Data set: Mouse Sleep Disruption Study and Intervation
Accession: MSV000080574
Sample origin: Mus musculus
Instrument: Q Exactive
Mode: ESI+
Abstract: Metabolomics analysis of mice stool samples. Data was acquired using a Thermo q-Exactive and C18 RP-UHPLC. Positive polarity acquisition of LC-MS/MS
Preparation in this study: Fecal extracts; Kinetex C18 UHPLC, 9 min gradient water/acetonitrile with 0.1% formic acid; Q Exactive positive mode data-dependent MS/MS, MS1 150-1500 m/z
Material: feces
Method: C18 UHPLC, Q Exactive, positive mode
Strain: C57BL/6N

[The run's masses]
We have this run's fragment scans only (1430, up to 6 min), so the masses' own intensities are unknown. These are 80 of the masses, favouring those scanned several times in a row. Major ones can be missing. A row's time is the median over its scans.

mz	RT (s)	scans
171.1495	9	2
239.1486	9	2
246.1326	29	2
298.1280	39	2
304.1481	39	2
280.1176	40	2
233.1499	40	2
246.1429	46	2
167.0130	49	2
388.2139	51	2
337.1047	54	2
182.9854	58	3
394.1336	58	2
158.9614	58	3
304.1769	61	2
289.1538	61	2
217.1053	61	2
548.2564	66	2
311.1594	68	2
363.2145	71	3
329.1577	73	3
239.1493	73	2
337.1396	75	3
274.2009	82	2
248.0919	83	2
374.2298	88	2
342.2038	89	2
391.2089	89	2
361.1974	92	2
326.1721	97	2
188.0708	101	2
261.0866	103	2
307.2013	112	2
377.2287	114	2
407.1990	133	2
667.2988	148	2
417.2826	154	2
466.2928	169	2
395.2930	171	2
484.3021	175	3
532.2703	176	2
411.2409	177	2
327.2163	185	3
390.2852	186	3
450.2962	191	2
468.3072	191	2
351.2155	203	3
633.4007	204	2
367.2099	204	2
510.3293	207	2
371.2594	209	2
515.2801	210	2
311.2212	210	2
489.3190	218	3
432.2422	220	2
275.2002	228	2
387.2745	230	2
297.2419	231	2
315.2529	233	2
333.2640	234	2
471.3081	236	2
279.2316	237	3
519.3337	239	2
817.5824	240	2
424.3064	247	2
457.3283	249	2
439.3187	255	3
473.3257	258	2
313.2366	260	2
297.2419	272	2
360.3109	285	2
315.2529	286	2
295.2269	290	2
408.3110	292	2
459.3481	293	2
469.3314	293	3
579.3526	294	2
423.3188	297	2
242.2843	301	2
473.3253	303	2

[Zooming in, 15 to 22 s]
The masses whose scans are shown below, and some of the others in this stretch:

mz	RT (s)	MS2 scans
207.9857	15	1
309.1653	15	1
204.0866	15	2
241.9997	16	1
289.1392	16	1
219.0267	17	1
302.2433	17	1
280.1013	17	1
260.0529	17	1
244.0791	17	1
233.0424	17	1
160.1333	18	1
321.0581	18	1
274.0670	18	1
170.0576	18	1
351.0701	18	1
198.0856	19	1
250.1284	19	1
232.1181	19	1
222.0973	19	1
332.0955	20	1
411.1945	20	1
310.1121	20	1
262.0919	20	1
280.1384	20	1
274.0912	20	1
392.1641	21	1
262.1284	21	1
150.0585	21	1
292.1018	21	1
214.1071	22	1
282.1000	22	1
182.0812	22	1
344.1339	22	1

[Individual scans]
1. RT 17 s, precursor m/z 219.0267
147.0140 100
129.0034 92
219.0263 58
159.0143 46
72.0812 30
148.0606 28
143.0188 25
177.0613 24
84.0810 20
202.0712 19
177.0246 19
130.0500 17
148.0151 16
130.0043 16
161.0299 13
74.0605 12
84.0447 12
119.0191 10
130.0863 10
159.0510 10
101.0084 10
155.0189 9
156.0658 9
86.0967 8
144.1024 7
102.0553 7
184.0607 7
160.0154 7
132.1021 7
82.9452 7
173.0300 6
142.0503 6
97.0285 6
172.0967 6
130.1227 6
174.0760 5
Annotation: Small ions: 142.0503 C6H8NO3+, 130.0500 C5H8NO3+, 102.0553 C4H8NO2+, 84.0447 C4H6NO+, 74.0605 C3H8NO+. No formula scored well. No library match.

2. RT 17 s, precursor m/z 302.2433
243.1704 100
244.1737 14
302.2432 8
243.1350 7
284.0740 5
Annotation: Best ion formula, uncertain: C15H32N3O3+. A better scan would help confirm this. Estimated probability 0.77.
Peaks:
  m/z 243.1704 C12H23N2O3+ (C3H9N lost)
  m/z 302.2432 precursor

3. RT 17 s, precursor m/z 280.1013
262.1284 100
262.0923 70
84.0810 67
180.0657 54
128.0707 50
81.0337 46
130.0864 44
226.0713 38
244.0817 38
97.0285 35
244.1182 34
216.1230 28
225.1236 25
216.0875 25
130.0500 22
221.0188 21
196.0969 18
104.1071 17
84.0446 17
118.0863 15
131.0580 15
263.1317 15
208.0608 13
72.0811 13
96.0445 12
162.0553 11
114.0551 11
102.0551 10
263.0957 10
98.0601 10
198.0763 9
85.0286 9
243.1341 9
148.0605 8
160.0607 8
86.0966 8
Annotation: Small ions: 130.0500 C5H8NO3+, 118.0863 C5H12NO2+, 114.0551 C5H8NO2+, 104.1071 C5H14NO+, 102.0551 C4H8NO2+, 86.0966 C5H12N+, 85.0286 C4H5O2+, 84.0810 C5H10N+, 84.0446 C4H6NO+, 81.0337 C5H5O+, 72.0811 C4H10N+. No formula scored well. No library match.

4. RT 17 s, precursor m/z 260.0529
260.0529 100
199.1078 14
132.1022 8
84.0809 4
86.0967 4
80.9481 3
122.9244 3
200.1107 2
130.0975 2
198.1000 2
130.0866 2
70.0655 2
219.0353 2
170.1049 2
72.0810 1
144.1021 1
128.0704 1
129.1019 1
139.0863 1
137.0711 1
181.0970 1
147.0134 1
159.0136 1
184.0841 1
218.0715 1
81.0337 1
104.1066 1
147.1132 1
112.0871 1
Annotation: Best ion formula, uncertain: C6H15NO8P+. This spectrum alone may not be enough to confirm it.

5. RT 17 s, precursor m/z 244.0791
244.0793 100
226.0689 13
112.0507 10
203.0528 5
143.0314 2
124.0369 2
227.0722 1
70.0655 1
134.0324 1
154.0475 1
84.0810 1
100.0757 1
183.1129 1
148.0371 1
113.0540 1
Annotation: Tentatively N-acetylglucosamine, CC(=O)NC1C(O)OC(CO)C(O)C1O or a related isomer (C8H15NO6, [M+Na]+). Estimated probability 0.55. Likely class: Organooxygen compounds.
Peaks:
  m/z 70.0655 C4H8N+ (C4H7NaO6 lost)
  m/z 84.0810 C5H10N+ (C3H5NaO6 lost)
  m/z 100.0757 C5H10NO+ (C3H5NaO5 lost)
  m/z 124.0369 C4H7NNaO2+ (C4H8O4 lost)
  m/z 143.0314 C4H8NaO4+ (C4H7NO2 lost)
  m/z 154.0475 C5H9NNaO3+ (C3H6O3 lost)
  m/z 203.0528 C6H12NaO6+ (C2H3N lost)
  m/z 226.0689 C8H13NNaO5+ (H2O lost)
  m/z 244.0793 precursor
Ranked candidates for C8H15NO6 [M+Na]+:
  N-acetylglucosamine, CC(=O)NC1C(O)OC(CO)C(O)C1O 36%
  N-Acetyl-D-Mannosamine, CC(=O)NC(C=O)C(O)C(O)C(O)CO 12%
  not listed 52%

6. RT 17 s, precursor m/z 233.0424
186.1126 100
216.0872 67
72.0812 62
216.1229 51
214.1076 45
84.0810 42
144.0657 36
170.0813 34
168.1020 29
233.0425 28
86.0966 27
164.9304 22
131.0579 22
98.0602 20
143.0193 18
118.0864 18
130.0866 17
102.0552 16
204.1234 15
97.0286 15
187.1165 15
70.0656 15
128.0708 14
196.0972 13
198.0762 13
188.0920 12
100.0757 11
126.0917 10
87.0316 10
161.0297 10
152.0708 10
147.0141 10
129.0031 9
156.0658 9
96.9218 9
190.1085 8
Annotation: Small ions: 156.0658 C7H10NO3+, 144.0657 C6H10NO3+, 102.0552 C4H8NO2+, 97.0286 C5H5O2+, 84.0810 C5H10N+, 72.0812 C4H10N+, 70.0656 C4H8N+. No formula scored well. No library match.

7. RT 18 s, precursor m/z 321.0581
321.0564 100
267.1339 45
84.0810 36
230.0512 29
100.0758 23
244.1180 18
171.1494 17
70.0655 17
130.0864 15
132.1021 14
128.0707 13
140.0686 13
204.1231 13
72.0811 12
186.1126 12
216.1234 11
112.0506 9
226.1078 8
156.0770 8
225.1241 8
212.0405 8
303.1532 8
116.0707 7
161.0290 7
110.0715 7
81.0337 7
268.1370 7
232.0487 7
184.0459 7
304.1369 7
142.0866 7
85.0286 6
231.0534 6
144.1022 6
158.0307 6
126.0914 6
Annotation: Small ions: 144.1022 C7H14NO2+, 142.0866 C7H12NO2+, 116.0707 C5H10NO2+, 85.0286 C4H5O2+, 84.0810 C5H10N+, 81.0337 C5H5O+, 72.0811 C4H10N+, 70.0655 C4H8N+. No formula scored well. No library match.

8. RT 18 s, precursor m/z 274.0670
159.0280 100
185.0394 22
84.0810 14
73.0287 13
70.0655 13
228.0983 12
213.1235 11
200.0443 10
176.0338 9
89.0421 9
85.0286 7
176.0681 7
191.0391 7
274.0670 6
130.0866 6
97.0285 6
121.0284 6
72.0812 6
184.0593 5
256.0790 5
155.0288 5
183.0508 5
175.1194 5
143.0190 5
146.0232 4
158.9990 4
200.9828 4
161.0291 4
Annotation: Small ions: 130.0866 C6H12NO2+, 85.0286 C4H5O2+, 84.0810 C5H10N+, 73.0287 C3H5O2+, 72.0812 C4H10N+, 70.0655 C4H8N+. Tentative formulas, best first: C9H12N3O7+, score 0.20. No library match.

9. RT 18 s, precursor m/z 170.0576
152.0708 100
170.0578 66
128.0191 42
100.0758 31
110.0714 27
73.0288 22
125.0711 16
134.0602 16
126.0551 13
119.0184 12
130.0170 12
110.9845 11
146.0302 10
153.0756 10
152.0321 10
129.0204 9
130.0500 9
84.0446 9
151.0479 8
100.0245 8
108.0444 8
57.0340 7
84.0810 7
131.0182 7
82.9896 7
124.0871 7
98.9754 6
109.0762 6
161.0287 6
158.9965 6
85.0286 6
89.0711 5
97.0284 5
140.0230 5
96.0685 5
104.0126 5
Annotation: Mass differences fit C3H9N to 110.9845. Small ions: 89.0711 C3H9N2O+, 85.0286 C4H5O2+, 84.0446 C4H6NO+, 73.0288 C3H5O2+, 57.0340 C3H5O+. No formula scored well. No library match.

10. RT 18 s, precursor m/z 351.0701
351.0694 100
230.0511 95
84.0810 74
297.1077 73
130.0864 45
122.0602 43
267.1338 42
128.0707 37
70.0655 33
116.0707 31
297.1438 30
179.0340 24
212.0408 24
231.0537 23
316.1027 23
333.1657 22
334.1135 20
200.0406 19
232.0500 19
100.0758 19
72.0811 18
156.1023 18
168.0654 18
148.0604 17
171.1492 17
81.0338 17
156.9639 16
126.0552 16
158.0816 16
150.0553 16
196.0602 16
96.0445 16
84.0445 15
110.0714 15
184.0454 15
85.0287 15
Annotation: Small ions: 158.0816 C7H12NO3+, 126.0552 C6H8NO2+, 116.0707 C5H10NO2+, 85.0287 C4H5O2+, 84.0810 C5H10N+, 84.0445 C4H6NO+, 81.0338 C5H5O+, 72.0811 C4H10N+, 70.0655 C4H8N+. No formula scored well. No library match.

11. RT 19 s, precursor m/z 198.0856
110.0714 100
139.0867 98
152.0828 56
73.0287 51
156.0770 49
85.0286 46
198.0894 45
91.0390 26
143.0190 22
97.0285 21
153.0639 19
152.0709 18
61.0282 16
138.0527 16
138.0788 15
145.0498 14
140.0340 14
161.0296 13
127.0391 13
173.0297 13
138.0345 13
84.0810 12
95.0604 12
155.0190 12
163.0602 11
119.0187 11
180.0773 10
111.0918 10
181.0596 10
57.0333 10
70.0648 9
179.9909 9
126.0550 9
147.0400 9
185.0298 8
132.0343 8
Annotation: Mass differences fit CH3NO to 153.0639. Small ions: 152.0709 C8H10NO2+, 140.0340 C6H6NO3+, 111.0918 C6H11N2+, 95.0604 C5H7N2+, 91.0390 C3H7O3+, 85.0286 C4H5O2+, 84.0810 C5H10N+, 73.0287 C3H5O2+, 70.0648 C4H8N+, 61.0282 C2H5O2+, 57.0333 C3H5O+. No formula scored well. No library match.

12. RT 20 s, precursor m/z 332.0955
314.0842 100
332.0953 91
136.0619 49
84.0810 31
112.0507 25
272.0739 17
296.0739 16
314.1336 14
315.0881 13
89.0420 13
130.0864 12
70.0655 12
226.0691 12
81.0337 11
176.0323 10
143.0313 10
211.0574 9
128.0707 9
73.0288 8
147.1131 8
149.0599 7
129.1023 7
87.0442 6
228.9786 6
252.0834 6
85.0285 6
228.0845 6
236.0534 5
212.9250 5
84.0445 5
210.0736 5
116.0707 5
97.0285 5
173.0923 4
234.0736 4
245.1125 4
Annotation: Likely formula C11H19NO9 ([M+Na]+, ion C11H19NNaO9+). Estimated probability 0.72.
Peaks:
  m/z 70.0655 C4H8N+
  m/z 73.0288 C3H5O2+
  m/z 81.0337 C5H5O+
  m/z 84.0445 C4H6NO+
  m/z 84.0810 C5H10N+
  m/z 85.0285 C4H5O2+
  m/z 87.0442 C4H7O2+
  m/z 97.0285 C5H5O2+
  m/z 116.0707 C5H10NO2+
  m/z 128.0707 C6H10NO2+
  m/z 130.0864 C6H12NO2+
  m/z 143.0313 C4H8NaO4+ (C7H11NO5 lost)
  m/z 149.0599 C9H9O2+
  m/z 210.0736 C8H13NNaO4+ (C3H6O5 lost)
  m/z 211.0574 C8H12NaO5+ (C3H7NO4 lost)
  m/z 226.0691 C8H13NNaO5+ (C3H6O4 lost)
  m/z 228.0845 C8H15NNaO5+ (C3H4O4 lost)
  m/z 252.0834 C10H15NNaO5+ (CH4O4 lost)
  m/z 272.0739 C9H15NNaO7+ (C2H4O2 lost)
  m/z 314.0842 C11H17NNaO8+ (H2O lost)
  m/z 332.0953 precursor

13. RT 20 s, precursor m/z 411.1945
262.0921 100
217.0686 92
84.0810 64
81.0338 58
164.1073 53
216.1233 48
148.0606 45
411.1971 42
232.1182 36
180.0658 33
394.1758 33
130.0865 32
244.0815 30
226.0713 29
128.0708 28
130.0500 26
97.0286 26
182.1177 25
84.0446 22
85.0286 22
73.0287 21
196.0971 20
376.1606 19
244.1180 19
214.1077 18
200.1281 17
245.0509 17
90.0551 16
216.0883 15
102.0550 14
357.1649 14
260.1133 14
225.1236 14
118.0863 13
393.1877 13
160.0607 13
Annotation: Small ions: 130.0865 C6H12NO2+, 130.0500 C5H8NO3+, 128.0708 C6H10NO2+, 118.0863 C5H12NO2+, 102.0550 C4H8NO2+, 90.0551 C3H8NO2+, 85.0286 C4H5O2+, 84.0810 C5H10N+, 84.0446 C4H6NO+, 81.0338 C5H5O+, 73.0287 C3H5O2+. No formula scored well. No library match.

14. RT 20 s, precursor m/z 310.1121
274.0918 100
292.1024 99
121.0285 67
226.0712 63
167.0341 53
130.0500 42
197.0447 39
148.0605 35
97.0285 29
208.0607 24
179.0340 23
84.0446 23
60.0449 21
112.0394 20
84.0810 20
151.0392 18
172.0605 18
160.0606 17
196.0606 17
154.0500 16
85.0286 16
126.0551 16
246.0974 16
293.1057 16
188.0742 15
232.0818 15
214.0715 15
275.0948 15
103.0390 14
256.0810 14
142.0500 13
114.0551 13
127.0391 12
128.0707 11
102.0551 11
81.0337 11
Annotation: Tentatively N-acetylneuraminate, CC(=O)NC1C(O)CC(O)(C(=O)O)OC1C(O)C(O)CO (C11H19NO9, [M+H]+). Estimated probability 0.62. Likely class: Organooxygen compounds.
Peaks:
  m/z 60.0449 C2H6NO+
  m/z 81.0337 C5H5O+
  m/z 84.0446 C4H6NO+
  m/z 84.0810 C5H10N+
  m/z 85.0286 C4H5O2+
  m/z 97.0285 C5H5O2+
  m/z 102.0551 C4H8NO2+
  m/z 103.0390 C4H7O3+
  m/z 112.0394 C5H6NO2+ (C6H14O7 lost)
  m/z 114.0551 C5H8NO2+ (C6H12O7 lost)
  m/z 121.0285 C7H5O2+
  m/z 126.0551 C6H8NO2+ (C5H12O7 lost)
  m/z 127.0391 C6H7O3+ (C5H13NO6 lost)
  m/z 128.0707 C6H10NO2+ (C5H10O7 lost)
  m/z 130.0500 C5H8NO3+ (C6H12O6 lost)
  m/z 142.0500 C6H8NO3+ (C5H12O6 lost)
  m/z 148.0605 C5H10NO4+ (C6H10O5 lost)
  m/z 151.0392 C8H7O3+
  m/z 154.0500 C7H8NO3+
  m/z 160.0606 C6H10NO4+ (C5H10O5 lost)
  m/z 167.0341 C8H7O4+
  m/z 172.0605 C7H10NO4+ (C4H10O5 lost)
  m/z 179.0340 C9H7O4+
  m/z 196.0606 C9H10NO4+
  m/z 197.0447 C9H9O5+
  m/z 208.0607 C10H10NO4+
  m/z 214.0715 C9H12NO5+
  m/z 226.0712 C10H12NO5+
  m/z 232.0818 C9H14NO6+ (C2H6O3 lost)
  m/z 246.0974 C10H16NO6+ (CH2O2 + H2O lost)
  m/z 256.0810 C11H14NO6+ (3 H2O lost)
  m/z 274.0918 C11H16NO7+ (2 H2O lost)
  m/z 292.1024 C11H18NO8+ (H2O lost)
Ranked candidates for C11H19NO9 [M+H]+:
  N-acetylneuraminate, CC(=O)NC1C(O)CC(O)(C(=O)O)OC1C(O)C(O)CO 62%
  Aceneuramic acid, CC(=O)NC(C(O)CC(=O)C(=O)O)C(O)C(O)C(O)CO 8%
  CC(=O)NC(C(O)C(O)CO)C1OC(O)(C(=O)O)CC1O 4%
  CC(=O)NC1C(O)CC2(OC1C(O)C(O)CO)OC2(O)O 3%
  not listed 23%

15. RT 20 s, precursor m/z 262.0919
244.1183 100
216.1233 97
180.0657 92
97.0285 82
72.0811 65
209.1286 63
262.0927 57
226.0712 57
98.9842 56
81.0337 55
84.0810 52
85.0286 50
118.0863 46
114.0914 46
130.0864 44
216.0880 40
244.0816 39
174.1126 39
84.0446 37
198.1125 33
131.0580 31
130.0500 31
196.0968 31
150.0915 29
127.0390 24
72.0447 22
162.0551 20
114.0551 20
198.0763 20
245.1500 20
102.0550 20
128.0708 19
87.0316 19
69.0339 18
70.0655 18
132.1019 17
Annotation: The ion is C10H16NO7+. Estimated probability 0.94.
Peaks:
  m/z 69.0339 C4H5O+ (C6H11NO6 lost)
  m/z 70.0655 C4H8N+ (C6H8O7 lost)
  m/z 72.0447 C3H6NO+ (C7H10O6 lost)
  m/z 72.0811 C4H10N+ (C6H6O7 lost)
  m/z 81.0337 C5H5O+ (C5H11NO6 lost)
  m/z 84.0446 C4H6NO+ (C6H10O6 lost)
  m/z 84.0810 C5H10N+ (C5H6O7 lost)
  m/z 85.0286 C4H5O2+ (C6H11NO5 lost)
  m/z 97.0285 C5H5O2+ (C5H11NO5 lost)
  m/z 102.0550 C4H8NO2+ (C6H8O5 lost)
  m/z 114.0551 C5H8NO2+ (C5H8O5 lost)
  m/z 114.0914 C6H12NO+ (C4H4O6 lost)
  m/z 118.0863 C5H12NO2+ (C5H4O5 lost)
  m/z 127.0390 C6H7O3+ (C4H9NO4 lost)
  m/z 128.0708 C6H10NO2+ (C4H6O5 lost)
  m/z 130.0500 C5H8NO3+ (C5H8O4 lost)
  m/z 130.0864 C6H12NO2+ (C4H4O5 lost)
  m/z 132.1019 C6H14NO2+ (C4H2O5 lost)
  m/z 150.0915 C9H12NO+ (CH4O6 lost)
  m/z 162.0551 C9H8NO2+
  m/z 174.1126 C8H16NO3+ (C2O4 lost)
  m/z 180.0657 C9H10NO3+
  m/z 198.0763 C9H12NO4+ (CH2O2 + H2O lost)
  m/z 216.0880 C9H14NO5+ (CH2O2 lost)
  m/z 226.0712 C10H12NO5+ (2 H2O lost)
  m/z 244.0816 C10H14NO6+ (H2O lost)
  m/z 262.0927 precursor

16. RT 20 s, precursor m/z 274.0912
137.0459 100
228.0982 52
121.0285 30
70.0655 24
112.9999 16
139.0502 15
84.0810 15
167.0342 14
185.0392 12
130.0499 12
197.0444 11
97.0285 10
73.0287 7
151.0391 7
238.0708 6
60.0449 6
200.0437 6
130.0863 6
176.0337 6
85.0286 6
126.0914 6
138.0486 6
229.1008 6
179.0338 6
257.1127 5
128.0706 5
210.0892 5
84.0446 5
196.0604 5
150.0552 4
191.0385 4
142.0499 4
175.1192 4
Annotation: Best ion formula, uncertain: C11H16NO7+. A better scan would help confirm this.

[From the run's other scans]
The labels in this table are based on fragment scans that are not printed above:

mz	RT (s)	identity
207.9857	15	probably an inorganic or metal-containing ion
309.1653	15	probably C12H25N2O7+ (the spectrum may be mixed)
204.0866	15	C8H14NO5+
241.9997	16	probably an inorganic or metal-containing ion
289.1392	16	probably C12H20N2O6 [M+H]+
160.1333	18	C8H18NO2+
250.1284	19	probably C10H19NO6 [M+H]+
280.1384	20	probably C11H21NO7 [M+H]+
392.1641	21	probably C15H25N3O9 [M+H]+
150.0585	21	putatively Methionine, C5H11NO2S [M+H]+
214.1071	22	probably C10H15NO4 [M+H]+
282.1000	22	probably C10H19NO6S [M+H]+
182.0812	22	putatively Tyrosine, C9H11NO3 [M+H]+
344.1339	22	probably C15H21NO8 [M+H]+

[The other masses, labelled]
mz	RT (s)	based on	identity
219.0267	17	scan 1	unknown
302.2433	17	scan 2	tentatively C15H32N3O3+
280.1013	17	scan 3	unknown
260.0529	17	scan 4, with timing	tentatively C6H15NO8P+, though it may just be [M+K]+ of the molecule that gives 244.0791 (tentatively N-acetylglucosamine or an isomer)
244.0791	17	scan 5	tentatively N-acetylglucosamine or an isomer, C8H15NO6 [M+Na]+
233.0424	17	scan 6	unknown
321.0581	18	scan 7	unknown
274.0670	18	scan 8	unknown
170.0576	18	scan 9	unknown
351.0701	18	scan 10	unknown
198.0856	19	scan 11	unknown
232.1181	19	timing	probably [M+H-H2O]+ of the molecule that gives 250.1284 (C10H19NO6)
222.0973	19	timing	probably [M+H]+ of the molecule that gives 244.0791 (tentatively N-acetylglucosamine or an isomer)
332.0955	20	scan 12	probably C11H19NO9 [M+Na]+
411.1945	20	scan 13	unknown
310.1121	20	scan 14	tentatively N-acetylneuraminate, C11H19NO9 [M+H]+
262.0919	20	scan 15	C10H16NO7+
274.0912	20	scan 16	tentatively C11H16NO7+
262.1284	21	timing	probably [M+H-H2O]+ of the molecule that gives 280.1384 (C11H21NO7)
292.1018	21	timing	probably [M+H-H2O]+ of the molecule that gives 310.1121 (tentatively N-acetylneuraminate)

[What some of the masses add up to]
- At 17 s, 2 masses probably come from one molecule, tentatively N-acetylglucosamine or an isomer (C8H15NO6): 244.0791 [M+Na]+ and 222.0973 [M+H]+.
- At 19 s, 2 masses probably come from one molecule, C10H19NO6: 250.1284 [M+H]+ and 232.1181 [M+H-H2O]+.
- At 20 s, 2 masses probably come from one molecule, tentatively N-acetylneuraminate (C11H19NO9): 310.1121 [M+H]+ and 292.1018 [M+H-H2O]+.
- At 20 s, 2 masses probably come from one molecule, C11H21NO7: 280.1384 [M+H]+ and 262.1284 [M+H-H2O]+.